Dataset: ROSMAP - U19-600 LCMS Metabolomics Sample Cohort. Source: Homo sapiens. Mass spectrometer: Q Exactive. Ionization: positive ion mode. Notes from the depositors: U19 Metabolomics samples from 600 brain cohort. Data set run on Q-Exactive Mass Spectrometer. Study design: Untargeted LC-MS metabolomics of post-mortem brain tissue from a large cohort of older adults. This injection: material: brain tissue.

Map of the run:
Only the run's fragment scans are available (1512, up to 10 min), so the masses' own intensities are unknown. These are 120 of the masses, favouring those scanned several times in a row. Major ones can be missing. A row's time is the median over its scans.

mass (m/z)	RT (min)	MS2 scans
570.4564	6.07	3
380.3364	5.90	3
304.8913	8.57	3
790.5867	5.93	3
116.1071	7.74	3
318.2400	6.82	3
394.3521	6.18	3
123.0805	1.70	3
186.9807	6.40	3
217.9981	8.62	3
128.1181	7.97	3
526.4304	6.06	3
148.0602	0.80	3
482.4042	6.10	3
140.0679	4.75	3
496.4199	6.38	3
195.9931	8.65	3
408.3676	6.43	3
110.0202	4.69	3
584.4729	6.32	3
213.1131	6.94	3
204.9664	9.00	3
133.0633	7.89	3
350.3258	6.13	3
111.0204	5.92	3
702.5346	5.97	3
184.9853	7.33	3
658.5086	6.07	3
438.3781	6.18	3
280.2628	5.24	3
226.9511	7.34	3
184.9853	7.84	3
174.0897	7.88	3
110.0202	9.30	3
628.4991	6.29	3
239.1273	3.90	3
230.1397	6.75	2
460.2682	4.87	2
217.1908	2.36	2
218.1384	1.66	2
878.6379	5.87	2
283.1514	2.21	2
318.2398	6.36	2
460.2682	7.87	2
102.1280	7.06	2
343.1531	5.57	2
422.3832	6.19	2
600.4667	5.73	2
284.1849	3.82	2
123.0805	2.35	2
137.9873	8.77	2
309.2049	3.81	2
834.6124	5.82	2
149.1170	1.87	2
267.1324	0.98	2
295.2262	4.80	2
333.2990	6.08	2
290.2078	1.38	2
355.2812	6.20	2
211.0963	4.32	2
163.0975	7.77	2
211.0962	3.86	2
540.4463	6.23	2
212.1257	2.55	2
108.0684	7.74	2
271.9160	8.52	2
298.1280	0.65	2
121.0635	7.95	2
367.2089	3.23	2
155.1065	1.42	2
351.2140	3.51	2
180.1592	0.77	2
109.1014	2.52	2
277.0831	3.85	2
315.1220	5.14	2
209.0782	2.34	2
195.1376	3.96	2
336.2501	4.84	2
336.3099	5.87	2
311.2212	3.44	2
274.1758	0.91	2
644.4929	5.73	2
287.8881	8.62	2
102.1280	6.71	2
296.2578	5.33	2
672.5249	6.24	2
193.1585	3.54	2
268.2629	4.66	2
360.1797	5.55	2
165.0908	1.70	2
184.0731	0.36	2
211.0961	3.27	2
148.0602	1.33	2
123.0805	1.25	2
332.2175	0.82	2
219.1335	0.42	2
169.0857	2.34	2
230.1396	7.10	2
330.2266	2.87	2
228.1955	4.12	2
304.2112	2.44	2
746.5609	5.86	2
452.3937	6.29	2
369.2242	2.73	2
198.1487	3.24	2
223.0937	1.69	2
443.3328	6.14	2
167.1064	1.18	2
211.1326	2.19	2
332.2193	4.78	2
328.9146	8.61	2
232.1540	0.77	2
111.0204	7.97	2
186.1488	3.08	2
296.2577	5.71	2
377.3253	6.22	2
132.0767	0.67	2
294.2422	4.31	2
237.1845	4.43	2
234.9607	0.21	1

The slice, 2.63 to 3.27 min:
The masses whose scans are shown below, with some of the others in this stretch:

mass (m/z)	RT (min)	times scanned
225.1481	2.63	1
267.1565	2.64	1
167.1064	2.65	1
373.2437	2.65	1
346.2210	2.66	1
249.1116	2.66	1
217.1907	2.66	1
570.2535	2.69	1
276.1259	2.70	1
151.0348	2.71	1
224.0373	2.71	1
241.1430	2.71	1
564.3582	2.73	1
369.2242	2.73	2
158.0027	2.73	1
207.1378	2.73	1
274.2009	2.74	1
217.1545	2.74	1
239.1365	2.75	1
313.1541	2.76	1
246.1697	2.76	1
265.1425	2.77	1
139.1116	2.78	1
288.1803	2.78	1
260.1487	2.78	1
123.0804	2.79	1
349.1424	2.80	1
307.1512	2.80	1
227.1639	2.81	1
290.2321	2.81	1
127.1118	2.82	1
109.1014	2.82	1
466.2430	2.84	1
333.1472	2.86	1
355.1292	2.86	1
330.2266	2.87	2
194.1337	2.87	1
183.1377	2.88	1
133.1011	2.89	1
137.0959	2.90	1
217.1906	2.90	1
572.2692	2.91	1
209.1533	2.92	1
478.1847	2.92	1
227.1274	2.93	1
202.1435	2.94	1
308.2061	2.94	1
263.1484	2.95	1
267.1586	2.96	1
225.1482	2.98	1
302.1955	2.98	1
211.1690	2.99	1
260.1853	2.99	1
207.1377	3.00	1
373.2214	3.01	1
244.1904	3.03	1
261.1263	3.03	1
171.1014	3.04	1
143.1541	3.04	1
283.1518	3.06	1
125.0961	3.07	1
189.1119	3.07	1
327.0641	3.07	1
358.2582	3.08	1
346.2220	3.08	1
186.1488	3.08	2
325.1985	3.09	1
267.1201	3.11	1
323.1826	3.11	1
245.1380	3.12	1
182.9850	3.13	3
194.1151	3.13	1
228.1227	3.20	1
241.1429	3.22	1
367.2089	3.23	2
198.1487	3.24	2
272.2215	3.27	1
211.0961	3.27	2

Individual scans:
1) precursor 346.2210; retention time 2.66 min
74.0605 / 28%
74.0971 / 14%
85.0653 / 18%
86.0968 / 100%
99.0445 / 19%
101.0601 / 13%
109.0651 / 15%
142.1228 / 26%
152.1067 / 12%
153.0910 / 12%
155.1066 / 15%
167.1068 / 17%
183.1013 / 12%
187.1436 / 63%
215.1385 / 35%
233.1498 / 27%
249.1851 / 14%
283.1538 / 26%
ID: Ion formula probably C17H32NO6+. A better scan would help confirm this. Confidence 0.76.
Assigned peaks:
m/z 85.0653 C5H9O+
m/z 99.0445 C5H7O2+
m/z 101.0601 C5H9O2+
m/z 109.0651 C7H9O+
m/z 152.1067 C9H14NO+
m/z 153.0910 C9H13O2+
m/z 155.1066 C9H15O2+
m/z 167.1068 C10H15O2+
m/z 183.1013 C10H15O3+
m/z 249.1851 C16H25O2+
m/z 283.1538 C15H23O5+

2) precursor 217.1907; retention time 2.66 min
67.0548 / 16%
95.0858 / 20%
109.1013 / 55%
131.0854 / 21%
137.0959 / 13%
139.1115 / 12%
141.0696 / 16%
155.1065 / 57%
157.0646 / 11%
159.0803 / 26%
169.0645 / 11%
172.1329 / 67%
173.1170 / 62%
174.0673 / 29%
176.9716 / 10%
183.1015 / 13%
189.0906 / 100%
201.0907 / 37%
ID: Ion formula probably C11H25N2O2+. This ion alone may not settle the call. Some main peaks are unassigned, so the spectrum may be mixed.

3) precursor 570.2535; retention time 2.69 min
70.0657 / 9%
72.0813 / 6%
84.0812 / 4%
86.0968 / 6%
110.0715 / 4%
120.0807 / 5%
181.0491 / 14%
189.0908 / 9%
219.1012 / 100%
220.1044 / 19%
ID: [M+NH4]+ of C27H36O12; a weak lead is 5'-Methoxyisolariciresinol 3alpha-O-beta-glucopyranoside, COc1cc2c(cc1O)C(c1cc(OC)c(O)c(OC)c1)C(COC1OC(CO)C(O)C(O)C1O)C(CO)C2 or something close to it. Confidence 0.53. Likely class: Lignan glycosides.
Chance of each structure for C27H36O12 [M+NH4]+:
5'-Methoxyisolariciresinol 3alpha-O-beta-glucopyranoside, COc1cc2c(cc1O)C(c1cc(OC)c(O)c(OC)c1)C(COC1OC(CO)C(O)C(O)C1O)C(CO)C2: 0.17
Lyoniside, COc1cc(C2c3c(cc(OC)c(O)c3OC)CC(CO)C2COC2OCC(O)C(O)C2O)cc(OC)c1O: 0.13
something else: 0.70
Assigned peaks:
m/z 181.0491 C9H9O4+
m/z 189.0908 C12H13O2+
m/z 219.1012 C13H15O3+

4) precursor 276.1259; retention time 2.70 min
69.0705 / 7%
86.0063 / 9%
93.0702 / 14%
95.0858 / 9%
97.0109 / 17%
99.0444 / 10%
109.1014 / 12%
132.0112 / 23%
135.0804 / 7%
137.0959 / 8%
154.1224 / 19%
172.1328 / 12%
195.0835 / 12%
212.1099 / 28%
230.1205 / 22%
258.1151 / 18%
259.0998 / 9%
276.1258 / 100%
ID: Tentatively 2-(7-carboxyheptyl)-1,3-thiazolidine-4-carboxylic acid, O=C(O)CCCCCCCC1NC(C(=O)O)CS1 (C12H21NO4S, [M+H]+). Confidence 0.67. Likely class: Carboxylic acids and derivatives.
Chance of each structure for C12H21NO4S [M+H]+:
2-(7-carboxyheptyl)-1,3-thiazolidine-4-carboxylic acid, O=C(O)CCCCCCCC1NC(C(=O)O)CS1: 0.67
something else: 0.33
Assigned peaks:
m/z 69.0705 C5H9+
m/z 86.0063 C3H4NS+
m/z 93.0702 C7H9+
m/z 95.0858 C7H11+
m/z 97.0109 C5H5S+
m/z 99.0444 C5H7O2+
m/z 109.1014 C8H13+
m/z 132.0112 C4H6NO2S+
m/z 135.0804 C9H11O+
m/z 137.0959 C9H13O+
m/z 154.1224 C9H16NO+
m/z 172.1328 C9H18NO2+
m/z 195.0835 C11H15OS+
m/z 212.1099 C11H18NOS+ loss of CH2O2 + H2O
m/z 230.1205 C11H20NO2S+ loss of CH2O2
m/z 258.1151 C12H20NO3S+ loss of H2O
m/z 259.0998 C12H19O4S+ loss of NH3
m/z 276.1258 precursor

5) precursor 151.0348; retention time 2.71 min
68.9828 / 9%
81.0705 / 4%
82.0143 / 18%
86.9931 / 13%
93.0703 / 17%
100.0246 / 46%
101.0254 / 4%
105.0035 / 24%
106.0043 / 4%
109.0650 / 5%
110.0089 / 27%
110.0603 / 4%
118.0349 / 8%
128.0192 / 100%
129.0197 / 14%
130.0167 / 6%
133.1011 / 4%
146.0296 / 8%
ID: Likely magnesium adduct ion: MgC5H7N2O2+. Confidence 0.79.

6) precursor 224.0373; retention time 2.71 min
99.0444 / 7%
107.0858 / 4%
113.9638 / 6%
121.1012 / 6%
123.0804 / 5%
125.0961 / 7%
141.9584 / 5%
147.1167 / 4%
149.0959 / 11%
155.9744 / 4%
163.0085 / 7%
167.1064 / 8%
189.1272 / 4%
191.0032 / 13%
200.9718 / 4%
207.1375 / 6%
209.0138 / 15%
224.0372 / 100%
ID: Composition C10H10NO3S+; not identified further. A better scan would help confirm this.

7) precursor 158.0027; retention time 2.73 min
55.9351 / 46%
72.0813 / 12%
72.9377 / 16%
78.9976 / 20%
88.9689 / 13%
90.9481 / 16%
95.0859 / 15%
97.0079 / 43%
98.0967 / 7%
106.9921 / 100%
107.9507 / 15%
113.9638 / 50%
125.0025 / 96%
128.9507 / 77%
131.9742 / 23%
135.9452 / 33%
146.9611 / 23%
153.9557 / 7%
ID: Likely iron adduct ion: FeC5H10O2+. A better scan would help confirm this. Confidence 0.95.

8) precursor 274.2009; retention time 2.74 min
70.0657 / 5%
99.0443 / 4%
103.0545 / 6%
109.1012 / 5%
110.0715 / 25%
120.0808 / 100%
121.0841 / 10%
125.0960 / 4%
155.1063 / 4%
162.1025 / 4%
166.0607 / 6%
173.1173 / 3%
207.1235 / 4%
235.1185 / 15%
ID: Ion formula probably C14H28NO4+. A better scan would help confirm this. Confidence 0.80.
Assigned peaks:
m/z 70.0657 C4H8N+
m/z 99.0443 C5H7O2+
m/z 103.0545 C8H7+
m/z 109.1012 C8H13+
m/z 120.0808 C8H10N+
m/z 155.1063 C9H15O2+

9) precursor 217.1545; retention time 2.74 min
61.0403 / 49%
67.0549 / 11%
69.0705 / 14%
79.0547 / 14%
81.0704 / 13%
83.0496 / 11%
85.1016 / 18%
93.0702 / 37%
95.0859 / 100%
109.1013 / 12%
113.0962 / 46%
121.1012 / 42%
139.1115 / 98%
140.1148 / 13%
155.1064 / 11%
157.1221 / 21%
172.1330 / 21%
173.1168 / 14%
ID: C10H21N2O3+; most likely C10H20N2O3 as [M+H]+. No structure assigned. A better scan would help confirm this. Confidence 0.73.
Assigned peaks:
m/z 67.0549 C5H7+
m/z 69.0705 C5H9+
m/z 79.0547 C6H7+
m/z 81.0704 C6H9+
m/z 83.0496 C5H7O+
m/z 85.1016 C6H13+
m/z 93.0702 C7H9+
m/z 95.0859 C7H11+
m/z 109.1013 C8H13+
m/z 113.0962 C7H13O+
m/z 121.1012 C9H13+
m/z 139.1115 C9H15O+ loss of CH6N2O2
m/z 155.1064 C9H15O2+ loss of CH6N2O
m/z 157.1221 C9H17O2+ loss of CH4N2O
m/z 172.1330 C9H18NO2+ loss of CH3NO
m/z 173.1168 C9H17O3+ loss of CH4N2

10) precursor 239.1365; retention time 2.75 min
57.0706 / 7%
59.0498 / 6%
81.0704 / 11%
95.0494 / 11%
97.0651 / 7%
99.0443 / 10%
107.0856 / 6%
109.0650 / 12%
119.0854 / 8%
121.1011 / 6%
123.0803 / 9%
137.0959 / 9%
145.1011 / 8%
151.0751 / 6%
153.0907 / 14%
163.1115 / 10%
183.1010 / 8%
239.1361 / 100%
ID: Elutes with scan 9, and the two masses fit one molecule, C10H20N2O3, as [M+H]+ there and [M+Na]+ here. So this ion is probably C10H20N2NaO3+.
Assigned peaks:
m/z 57.0706 C4H9+
m/z 59.0498 C3H7O+
m/z 81.0704 C6H9+
m/z 95.0494 C6H7O+
m/z 97.0651 C6H9O+
m/z 99.0443 C5H7O2+
m/z 107.0856 C8H11+
m/z 109.0650 C7H9O+
m/z 119.0854 C9H11+
m/z 121.1011 C9H13+
m/z 123.0803 C8H11O+
m/z 137.0959 C9H13O+
m/z 151.0751 C9H11O2+
m/z 153.0907 C9H13O2+
m/z 183.1010 C10H15O3+
m/z 239.1361 precursor

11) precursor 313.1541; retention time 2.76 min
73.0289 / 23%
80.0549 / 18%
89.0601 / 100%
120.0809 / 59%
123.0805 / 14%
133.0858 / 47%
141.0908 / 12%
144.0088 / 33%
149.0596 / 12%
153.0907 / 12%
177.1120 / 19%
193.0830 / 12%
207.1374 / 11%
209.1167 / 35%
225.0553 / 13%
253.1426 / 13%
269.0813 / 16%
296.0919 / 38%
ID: [M+H]+ of C18H20N2O3; probably Phe-Phe, NC(Cc1ccccc1)C(=O)NC(Cc1ccccc1)C(=O)O or a near isomer. A better scan would help confirm this. Confidence 0.72.
Assigned peaks:
m/z 73.0289 C3H5O2+
m/z 120.0809 C8H10N+
m/z 123.0805 C8H11O+
m/z 141.0908 C8H13O2+
m/z 149.0596 C9H9O2+
m/z 153.0907 C9H13O2+
m/z 209.1167 C12H17O3+
m/z 225.0553 C14H9O3+ loss of C4H12N2

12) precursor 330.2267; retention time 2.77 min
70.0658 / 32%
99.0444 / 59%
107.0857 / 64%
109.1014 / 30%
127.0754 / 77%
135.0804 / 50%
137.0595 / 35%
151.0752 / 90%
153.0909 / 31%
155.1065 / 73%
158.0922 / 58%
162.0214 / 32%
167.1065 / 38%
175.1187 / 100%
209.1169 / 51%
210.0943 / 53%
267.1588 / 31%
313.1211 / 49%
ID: Composition C17H32NO5+; not identified further. A better scan would help confirm this. Confidence 0.93.
Assigned peaks:
m/z 99.0444 C5H7O2+
m/z 107.0857 C8H11+
m/z 109.1014 C8H13+
m/z 127.0754 C7H11O2+
m/z 135.0804 C9H11O+
m/z 137.0595 C8H9O2+
m/z 151.0752 C9H11O2+
m/z 153.0909 C9H13O2+
m/z 155.1065 C9H15O2+
m/z 167.1065 C10H15O2+
m/z 267.1588 C15H23O4+

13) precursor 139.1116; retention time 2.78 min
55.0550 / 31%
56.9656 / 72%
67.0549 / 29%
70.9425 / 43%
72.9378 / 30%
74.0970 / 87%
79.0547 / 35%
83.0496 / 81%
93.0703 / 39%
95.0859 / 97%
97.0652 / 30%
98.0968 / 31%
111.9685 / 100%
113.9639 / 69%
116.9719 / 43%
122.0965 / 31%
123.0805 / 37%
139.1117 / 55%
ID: Precursor loses C3H6 to 97.0652, C2H6O to 93.0703, C4H8 to 83.0496. Low-mass fragments fit 123.0805 C8H11O+, 98.0968 C6H12N+, 97.0652 C6H9O+, 95.0859 C7H11+, 93.0703 C7H9+. No confident formula. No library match.

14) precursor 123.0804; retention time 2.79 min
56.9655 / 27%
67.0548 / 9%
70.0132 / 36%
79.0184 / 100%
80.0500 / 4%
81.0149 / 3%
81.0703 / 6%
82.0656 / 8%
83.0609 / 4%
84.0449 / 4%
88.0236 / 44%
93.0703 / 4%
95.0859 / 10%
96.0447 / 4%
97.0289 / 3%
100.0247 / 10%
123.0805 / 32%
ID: C8H11O+; most likely C8H10O as [M+H]+. No structure assigned.

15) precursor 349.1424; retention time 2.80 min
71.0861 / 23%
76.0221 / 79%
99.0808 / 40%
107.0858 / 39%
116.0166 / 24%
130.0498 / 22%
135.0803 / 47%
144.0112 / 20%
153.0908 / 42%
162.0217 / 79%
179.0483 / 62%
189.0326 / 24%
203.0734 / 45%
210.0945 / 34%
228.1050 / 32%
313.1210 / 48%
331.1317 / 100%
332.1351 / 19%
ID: C14H25N2O6S+; most likely C14H24N2O6S as [M+H]+. No structure assigned. Confidence 0.90. Likely class: Carboxylic acids and derivatives.
Chance of each structure for C14H24N2O6S [M+H]+:
CCCCCC(=O)C(CC(=O)O)SCC(N)C(=O)NCC(=O)O (in silico): 0.10
something else: 0.90
Assigned peaks:
m/z 71.0861 C5H11+
m/z 76.0221 C2H6NS+
m/z 99.0808 C6H11O+
m/z 107.0858 C8H11+
m/z 116.0166 C4H6NOS+
m/z 130.0498 C5H8NO3+
m/z 135.0803 C9H11O+
m/z 144.0112 C5H6NO2S+
m/z 153.0908 C9H13O2+
m/z 162.0217 C5H8NO3S+
m/z 203.0734 C9H15O3S+
m/z 210.0945 C11H16NOS+
m/z 228.1050 C11H18NO2S+
m/z 313.1210 C14H21N2O4S+ loss of 2 H2O
m/z 331.1317 C14H23N2O5S+ loss of H2O

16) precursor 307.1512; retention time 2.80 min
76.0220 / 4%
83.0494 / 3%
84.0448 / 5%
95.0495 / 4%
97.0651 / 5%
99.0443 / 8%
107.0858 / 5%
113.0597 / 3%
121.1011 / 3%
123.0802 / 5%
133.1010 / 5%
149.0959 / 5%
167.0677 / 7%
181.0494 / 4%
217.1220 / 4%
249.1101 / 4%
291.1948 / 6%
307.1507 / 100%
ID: Ion formula probably C15H24NaO5+. Confidence 0.55.
Assigned peaks:
m/z 83.0494 C5H7O+
m/z 95.0495 C6H7O+
m/z 97.0651 C6H9O+
m/z 99.0443 C5H7O2+
m/z 107.0858 C8H11+
m/z 113.0597 C6H9O2+
m/z 121.1011 C9H13+
m/z 123.0802 C8H11O+
m/z 133.1010 C10H13+
m/z 149.0959 C10H13O+
m/z 167.0677 C7H12NaO3+
m/z 181.0494 C9H9O4+
m/z 217.1220 C14H17O2+
m/z 249.1101 C12H18NaO4+ loss of C3H6O
m/z 307.1507 precursor

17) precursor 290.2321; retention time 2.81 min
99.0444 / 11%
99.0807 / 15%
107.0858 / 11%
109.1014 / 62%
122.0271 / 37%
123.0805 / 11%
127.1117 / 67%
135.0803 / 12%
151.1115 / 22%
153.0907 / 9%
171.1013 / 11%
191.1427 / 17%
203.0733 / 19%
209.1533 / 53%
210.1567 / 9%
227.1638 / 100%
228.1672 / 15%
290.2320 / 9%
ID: C15H32NO4+; most likely C15H28O4 as [M+NH4]+. No structure assigned. Confidence 0.83.
Assigned peaks:
m/z 99.0444 C5H7O2+
m/z 99.0807 C6H11O+
m/z 107.0858 C8H11+
m/z 109.1014 C8H13+
m/z 123.0805 C8H11O+
m/z 127.1117 C8H15O+
m/z 135.0803 C9H11O+
m/z 151.1115 C10H15O+
m/z 153.0907 C9H13O2+
m/z 191.1427 C13H19O+
m/z 209.1533 C13H21O2+
m/z 227.1638 C13H23O3+
m/z 290.2320 precursor

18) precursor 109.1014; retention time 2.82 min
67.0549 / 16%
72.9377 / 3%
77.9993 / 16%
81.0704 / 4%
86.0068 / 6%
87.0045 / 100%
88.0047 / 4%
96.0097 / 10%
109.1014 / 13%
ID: Composition C8H13+; not identified further. A better scan would help confirm this. Some main peaks are unassigned, so the spectrum may be mixed.

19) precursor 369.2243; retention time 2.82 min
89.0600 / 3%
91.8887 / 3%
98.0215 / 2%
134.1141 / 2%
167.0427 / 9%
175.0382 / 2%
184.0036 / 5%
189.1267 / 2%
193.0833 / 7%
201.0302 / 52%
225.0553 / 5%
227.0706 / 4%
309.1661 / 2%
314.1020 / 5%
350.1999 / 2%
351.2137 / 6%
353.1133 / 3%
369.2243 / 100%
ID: Ion formula probably C18H34NaO6+.

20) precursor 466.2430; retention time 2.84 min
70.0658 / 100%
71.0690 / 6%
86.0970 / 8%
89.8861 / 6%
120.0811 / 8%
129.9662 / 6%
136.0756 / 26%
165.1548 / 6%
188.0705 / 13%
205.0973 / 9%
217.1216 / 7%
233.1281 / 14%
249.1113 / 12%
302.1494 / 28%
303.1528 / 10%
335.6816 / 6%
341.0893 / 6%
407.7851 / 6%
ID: Ion formula probably C24H36NO8+. A better scan would help confirm this. Confidence 0.82.
Assigned peaks:
m/z 188.0705 C11H10NO2+
m/z 217.1216 C14H17O2+
m/z 249.1113 C14H17O4+

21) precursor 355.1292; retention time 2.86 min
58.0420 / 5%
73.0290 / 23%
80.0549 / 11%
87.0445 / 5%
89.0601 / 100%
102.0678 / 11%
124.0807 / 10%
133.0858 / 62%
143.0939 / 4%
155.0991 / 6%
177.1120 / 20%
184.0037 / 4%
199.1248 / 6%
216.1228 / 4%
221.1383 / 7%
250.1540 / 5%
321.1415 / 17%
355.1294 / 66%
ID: C14H24N2NaO5S+; most likely C14H24N2O5S as [M+Na]+. No structure assigned. Confidence 0.84. Likely class: Carboxylic acids and derivatives. This ion alone may not settle the call.
Assigned peaks:
m/z 73.0290 C3H5O2+
m/z 87.0445 C4H7O2+
m/z 89.0601 C4H9O2+
m/z 133.0858 C6H13O3+
m/z 177.1120 C8H17O4+
m/z 199.1248 C8H20N2NaS+
m/z 221.1383 C10H21O5+
m/z 321.1415 C14H22N2NaO5+ loss of H2S
m/z 355.1294 precursor

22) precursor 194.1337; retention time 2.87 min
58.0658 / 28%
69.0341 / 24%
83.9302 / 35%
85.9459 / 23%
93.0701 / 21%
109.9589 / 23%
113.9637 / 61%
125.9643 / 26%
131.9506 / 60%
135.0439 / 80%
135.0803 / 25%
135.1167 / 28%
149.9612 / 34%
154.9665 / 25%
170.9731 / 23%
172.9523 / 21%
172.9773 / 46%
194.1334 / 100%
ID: No confident formula. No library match.

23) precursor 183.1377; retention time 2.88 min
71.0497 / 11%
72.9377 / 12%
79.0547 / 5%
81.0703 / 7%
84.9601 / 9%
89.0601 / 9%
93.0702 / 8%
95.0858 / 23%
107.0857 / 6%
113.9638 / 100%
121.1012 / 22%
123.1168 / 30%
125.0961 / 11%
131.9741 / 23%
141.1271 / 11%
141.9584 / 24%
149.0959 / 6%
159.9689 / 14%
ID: C11H19O2+; most likely C11H18O2 as [M+H]+. No structure assigned. Some main peaks are unassigned, so the spectrum may be mixed.

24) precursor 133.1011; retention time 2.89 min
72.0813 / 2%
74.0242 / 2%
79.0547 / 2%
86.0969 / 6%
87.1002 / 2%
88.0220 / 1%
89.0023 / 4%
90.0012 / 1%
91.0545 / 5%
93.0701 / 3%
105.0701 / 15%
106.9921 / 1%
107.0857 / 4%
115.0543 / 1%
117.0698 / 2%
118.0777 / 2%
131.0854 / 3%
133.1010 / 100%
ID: Precursor loses C2H4 to 105.0701, C3H6 to 91.0545. Low-mass fragments fit 131.0854 C10H11+, 117.0698 C9H9+, 107.0857 C8H11+, 105.0701 C8H9+, 93.0701 C7H9+, 91.0545 C7H7+, 79.0547 C6H7+. No confident formula. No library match.

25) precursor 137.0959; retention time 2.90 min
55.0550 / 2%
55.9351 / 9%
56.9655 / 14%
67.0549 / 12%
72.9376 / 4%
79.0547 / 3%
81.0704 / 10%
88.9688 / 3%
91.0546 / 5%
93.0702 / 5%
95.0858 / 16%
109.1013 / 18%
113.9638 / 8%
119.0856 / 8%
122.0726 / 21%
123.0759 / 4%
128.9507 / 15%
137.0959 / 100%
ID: C9H13O+; most likely C9H12O as [M+H]+. No structure assigned. Confidence 0.74.
Assigned peaks:
m/z 55.0550 C4H7+ loss of C5H6O
m/z 67.0549 C5H7+ loss of C4H6O
m/z 79.0547 C6H7+ loss of C3H6O
m/z 81.0704 C6H9+ loss of C3H4O
m/z 91.0546 C7H7+ loss of C2H6O
m/z 93.0702 C7H9+ loss of C2H4O
m/z 95.0858 C7H11+ loss of C2H2O
m/z 109.1013 C8H13+ loss of CO
m/z 119.0856 C9H11+ loss of H2O
m/z 122.0726 C8H10O+•
m/z 137.0959 precursor

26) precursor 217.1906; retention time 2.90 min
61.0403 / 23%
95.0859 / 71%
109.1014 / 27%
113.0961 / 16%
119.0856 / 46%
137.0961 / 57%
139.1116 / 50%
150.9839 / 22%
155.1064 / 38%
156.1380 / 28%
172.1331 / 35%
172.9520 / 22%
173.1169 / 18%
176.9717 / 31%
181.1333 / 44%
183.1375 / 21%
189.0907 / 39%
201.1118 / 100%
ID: Ion formula probably C11H25N2O2+. This ion alone may not settle the call. Some main peaks are unassigned, so the spectrum may be mixed.

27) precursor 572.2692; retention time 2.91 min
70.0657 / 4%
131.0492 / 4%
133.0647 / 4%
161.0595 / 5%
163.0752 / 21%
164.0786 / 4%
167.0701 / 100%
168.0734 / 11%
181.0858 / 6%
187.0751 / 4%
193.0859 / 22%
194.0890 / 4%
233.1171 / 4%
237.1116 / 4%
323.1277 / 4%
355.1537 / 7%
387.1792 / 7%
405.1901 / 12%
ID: [M+NH4]+ of C27H38O12; a weak lead is Ssioriside, COc1cc(CC(CO)C(COC2OCC(O)C(O)C2O)Cc2cc(OC)c(O)c(OC)c2)cc(OC)c1O or something close to it. Confidence 0.67. Likely class: Lignan glycosides.
Assigned peaks:
m/z 131.0492 C9H7O+
m/z 161.0595 C10H9O2+
m/z 163.0752 C10H11O2+
m/z 167.0701 C9H11O3+
m/z 181.0858 C10H13O3+
m/z 187.0751 C12H11O2+
m/z 193.0859 C11H13O3+
m/z 405.1901 C22H29O7+

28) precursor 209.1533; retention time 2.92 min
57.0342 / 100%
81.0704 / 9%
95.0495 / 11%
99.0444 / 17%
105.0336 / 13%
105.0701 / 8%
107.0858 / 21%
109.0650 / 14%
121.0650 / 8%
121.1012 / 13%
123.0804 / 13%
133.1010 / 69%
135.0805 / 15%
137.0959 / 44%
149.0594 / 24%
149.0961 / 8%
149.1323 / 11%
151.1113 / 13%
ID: C13H21O2+; most likely C13H20O2 as [M+H]+. No structure assigned. Confidence 0.89.
Assigned peaks:
m/z 57.0342 C3H5O+
m/z 81.0704 C6H9+
m/z 95.0495 C6H7O+
m/z 99.0444 C5H7O2+
m/z 105.0336 C7H5O+
m/z 105.0701 C8H9+
m/z 107.0858 C8H11+
m/z 109.0650 C7H9O+
m/z 121.0650 C8H9O+ loss of C5H12O
m/z 121.1012 C9H13+ loss of C4H8O2
m/z 123.0804 C8H11O+ loss of C5H10O
m/z 133.1010 C10H13+ loss of C3H8O2
m/z 135.0805 C9H11O+ loss of C4H10O
m/z 137.0959 C9H13O+ loss of C4H8O
m/z 149.0961 C10H13O+ loss of C3H8O
m/z 149.1323 C11H17+ loss of C2H4O2
m/z 151.1113 C10H15O+ loss of C3H6O

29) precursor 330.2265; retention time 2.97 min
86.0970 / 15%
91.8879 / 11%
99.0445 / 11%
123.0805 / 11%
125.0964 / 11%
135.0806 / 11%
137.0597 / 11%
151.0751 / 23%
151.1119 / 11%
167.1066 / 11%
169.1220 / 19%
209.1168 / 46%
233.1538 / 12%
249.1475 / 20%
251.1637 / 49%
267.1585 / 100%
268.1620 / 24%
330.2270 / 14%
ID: C17H32NO5+; most likely C17H28O5 as [M+NH4]+. No structure assigned. Confidence 0.83.
Chance of each structure for C17H28O5 [M+NH4]+:
Arteether, CCOC1OC2OC3(C)CCC4C(C)CCC(C1C)C24OO3: 0.22
something else: 0.78
Assigned peaks:
m/z 99.0445 C5H7O2+
m/z 123.0805 C8H11O+
m/z 125.0964 C8H13O+
m/z 135.0806 C9H11O+
m/z 137.0597 C8H9O2+
m/z 151.0751 C9H11O2+
m/z 151.1119 C10H15O+
m/z 167.1066 C10H15O2+
m/z 169.1220 C10H17O2+
m/z 233.1538 C15H21O2+
m/z 249.1475 C15H21O3+
m/z 251.1637 C15H23O3+
m/z 267.1585 C15H23O4+
m/z 330.2270 precursor

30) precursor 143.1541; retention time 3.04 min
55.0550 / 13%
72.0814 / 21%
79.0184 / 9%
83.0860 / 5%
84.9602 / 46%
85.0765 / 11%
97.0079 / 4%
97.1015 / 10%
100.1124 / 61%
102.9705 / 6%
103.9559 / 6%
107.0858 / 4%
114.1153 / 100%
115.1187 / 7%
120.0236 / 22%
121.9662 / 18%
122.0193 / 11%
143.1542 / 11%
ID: C8H19N2+; most likely C8H18N2 as [M+H]+. No structure assigned. Confidence 0.73.
Assigned peaks:
m/z 55.0550 C4H7+ loss of C4H12N2
m/z 72.0814 C4H10N+ loss of C4H9N
m/z 83.0860 C6H11+ loss of C2H8N2
m/z 85.0765 C4H9N2+ loss of C4H10
m/z 97.1015 C7H13+ loss of CH6N2
m/z 100.1124 C6H14N+ loss of C2H5N
m/z 143.1542 precursor

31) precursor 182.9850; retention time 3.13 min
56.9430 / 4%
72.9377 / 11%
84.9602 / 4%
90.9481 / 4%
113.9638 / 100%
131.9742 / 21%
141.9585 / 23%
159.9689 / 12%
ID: Likely inorganic or metal-containing ion. Confidence 0.80.

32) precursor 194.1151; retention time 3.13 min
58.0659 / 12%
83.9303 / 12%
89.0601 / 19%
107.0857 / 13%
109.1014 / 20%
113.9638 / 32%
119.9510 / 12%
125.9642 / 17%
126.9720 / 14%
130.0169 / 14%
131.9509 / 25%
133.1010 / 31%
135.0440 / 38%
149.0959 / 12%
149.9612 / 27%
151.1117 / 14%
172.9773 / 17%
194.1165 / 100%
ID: Likely inorganic or metal-containing ion. A better scan would help confirm this. Confidence 0.78.

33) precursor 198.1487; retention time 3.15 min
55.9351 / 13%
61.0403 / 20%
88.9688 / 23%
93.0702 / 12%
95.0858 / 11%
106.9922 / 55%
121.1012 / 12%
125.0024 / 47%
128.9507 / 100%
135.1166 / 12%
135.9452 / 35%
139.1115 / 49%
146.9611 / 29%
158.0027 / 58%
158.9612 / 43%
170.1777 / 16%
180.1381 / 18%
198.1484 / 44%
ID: Ion formula probably C11H20NO2+. A better scan would help confirm this. Some main peaks are unassigned, so the spectrum may be mixed.

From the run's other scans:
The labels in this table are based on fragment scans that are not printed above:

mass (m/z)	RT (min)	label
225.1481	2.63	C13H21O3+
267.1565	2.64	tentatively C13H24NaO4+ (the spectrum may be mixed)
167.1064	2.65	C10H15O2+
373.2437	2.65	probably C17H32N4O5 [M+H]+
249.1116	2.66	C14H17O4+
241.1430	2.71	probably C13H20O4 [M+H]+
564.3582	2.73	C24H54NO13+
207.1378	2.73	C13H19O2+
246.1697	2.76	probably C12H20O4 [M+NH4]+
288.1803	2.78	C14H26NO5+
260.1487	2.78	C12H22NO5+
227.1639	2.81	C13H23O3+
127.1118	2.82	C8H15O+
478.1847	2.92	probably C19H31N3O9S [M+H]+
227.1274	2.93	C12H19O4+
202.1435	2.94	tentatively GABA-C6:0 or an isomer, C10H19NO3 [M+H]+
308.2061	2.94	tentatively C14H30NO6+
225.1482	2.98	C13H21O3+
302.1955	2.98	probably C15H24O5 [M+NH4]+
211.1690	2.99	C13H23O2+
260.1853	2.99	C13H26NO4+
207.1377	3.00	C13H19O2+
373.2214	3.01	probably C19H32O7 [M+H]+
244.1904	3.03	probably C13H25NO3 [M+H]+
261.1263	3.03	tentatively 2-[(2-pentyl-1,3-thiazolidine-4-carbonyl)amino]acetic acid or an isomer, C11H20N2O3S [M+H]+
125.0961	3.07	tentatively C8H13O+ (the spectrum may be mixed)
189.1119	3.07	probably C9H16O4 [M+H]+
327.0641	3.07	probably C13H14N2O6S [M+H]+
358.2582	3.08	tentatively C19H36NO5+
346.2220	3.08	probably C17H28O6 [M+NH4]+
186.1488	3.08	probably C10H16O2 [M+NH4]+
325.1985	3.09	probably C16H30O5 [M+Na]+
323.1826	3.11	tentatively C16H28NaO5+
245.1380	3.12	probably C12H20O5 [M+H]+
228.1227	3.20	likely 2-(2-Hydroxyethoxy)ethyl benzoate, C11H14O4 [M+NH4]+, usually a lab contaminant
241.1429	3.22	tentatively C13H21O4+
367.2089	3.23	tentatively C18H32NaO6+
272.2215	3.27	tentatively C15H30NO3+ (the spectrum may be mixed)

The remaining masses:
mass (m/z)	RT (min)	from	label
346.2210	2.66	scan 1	tentatively C17H32NO6+
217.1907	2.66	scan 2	tentatively C11H25N2O2+ (the spectrum may be mixed)
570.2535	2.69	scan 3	tentatively 5'-Methoxyisolariciresinol 3alpha-O-beta-glucopyranoside or an isomer, C27H36O12 [M+NH4]+
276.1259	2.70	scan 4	tentatively 2-(7-carboxyheptyl)-1,3-thiazolidine-4-carboxylic acid, C12H21NO4S [M+H]+
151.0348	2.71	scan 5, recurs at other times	probably a magnesium adduct ion (perhaps background, or a peak's tail)
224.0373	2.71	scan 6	probably C10H10NO3S+
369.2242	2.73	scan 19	tentatively C18H34NaO6+
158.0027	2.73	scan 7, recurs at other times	probably an iron adduct ion (perhaps background, or a peak's tail)
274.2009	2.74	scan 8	tentatively C14H28NO4+
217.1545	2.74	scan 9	probably C10H20N2O3 [M+H]+
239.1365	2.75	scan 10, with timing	probably [M+Na]+ of the molecule that gives 217.1545 (C10H20N2O3)
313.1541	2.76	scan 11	likely Phe-Phe or an isomer, C18H20N2O3 [M+H]+
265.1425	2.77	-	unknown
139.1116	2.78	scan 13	unknown
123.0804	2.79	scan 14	probably C8H10O [M+H]+
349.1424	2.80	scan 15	probably C14H24N2O6S [M+H]+
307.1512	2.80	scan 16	tentatively C15H24NaO5+
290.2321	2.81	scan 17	probably C15H28O4 [M+NH4]+
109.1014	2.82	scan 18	probably C8H13+ (the spectrum may be mixed)
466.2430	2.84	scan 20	tentatively C24H36NO8+
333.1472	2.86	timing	probably [M+H]+ of the molecule that gives 355.1292 (C14H24N2O5S)
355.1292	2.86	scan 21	probably C14H24N2O5S [M+Na]+
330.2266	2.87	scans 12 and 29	probably C17H28O5 [M+NH4]+
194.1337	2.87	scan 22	unknown
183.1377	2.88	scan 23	probably C11H18O2 [M+H]+ (the spectrum may be mixed)
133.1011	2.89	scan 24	unknown
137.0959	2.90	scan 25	probably C9H12O [M+H]+
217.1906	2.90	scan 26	tentatively C11H25N2O2+ (the spectrum may be mixed)
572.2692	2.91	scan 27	tentatively Ssioriside or an isomer, C27H38O12 [M+NH4]+
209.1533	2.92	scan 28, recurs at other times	probably C13H20O2 [M+H]+ (perhaps background, or a peak's tail)
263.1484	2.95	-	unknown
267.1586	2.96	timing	probably [M+H-H2O]+ of the molecule that gives 302.1955 (C15H24O5)
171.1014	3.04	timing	probably [M+H-H2O]+ of the molecule that gives 189.1119 (C9H16O4)
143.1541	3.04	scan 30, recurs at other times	probably C8H18N2 [M+H]+ (perhaps background, or a peak's tail)
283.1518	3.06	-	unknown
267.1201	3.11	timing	probably [M+Na]+ of the molecule that gives 245.1380 (C12H20O5)
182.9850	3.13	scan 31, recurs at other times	probably an inorganic or metal-containing ion (perhaps background, or a peak's tail)
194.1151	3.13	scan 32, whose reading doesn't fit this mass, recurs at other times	unknown (perhaps background, or a peak's tail)
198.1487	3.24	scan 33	tentatively C11H20NO2+ (the spectrum may be mixed)
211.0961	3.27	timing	probably [M+H]+ of the molecule that gives 228.1227 (likely 2-(2-Hydroxyethoxy)ethyl benzoate), usually a lab contaminant

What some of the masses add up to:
- At 2.74 min, 2 masses probably come from one molecule, C10H20N2O3: 217.1545 [M+H]+ and 239.1365 [M+Na]+.
- At 2.86 min, 2 masses probably come from one molecule, C14H24N2O5S: 355.1292 [M+Na]+ and 333.1472 [M+H]+.
- At 2.98 min, 2 masses probably come from one molecule, C15H24O5: 302.1955 [M+NH4]+ and 267.1586 [M+H-H2O]+.
- At 3.07 min, 2 masses probably come from one molecule, C9H16O4: 189.1119 [M+H]+ and 171.1014 [M+H-H2O]+.
- At 3.12 min, 2 masses probably come from one molecule, C12H20O5: 245.1380 [M+H]+ and 267.1201 [M+Na]+.
- At 3.20 min, 2 masses probably come from one molecule, likely 2-(2-Hydroxyethoxy)ethyl benzoate (C11H14O4), usually a lab contaminant: 228.1227 [M+NH4]+ and 211.0961 [M+H]+.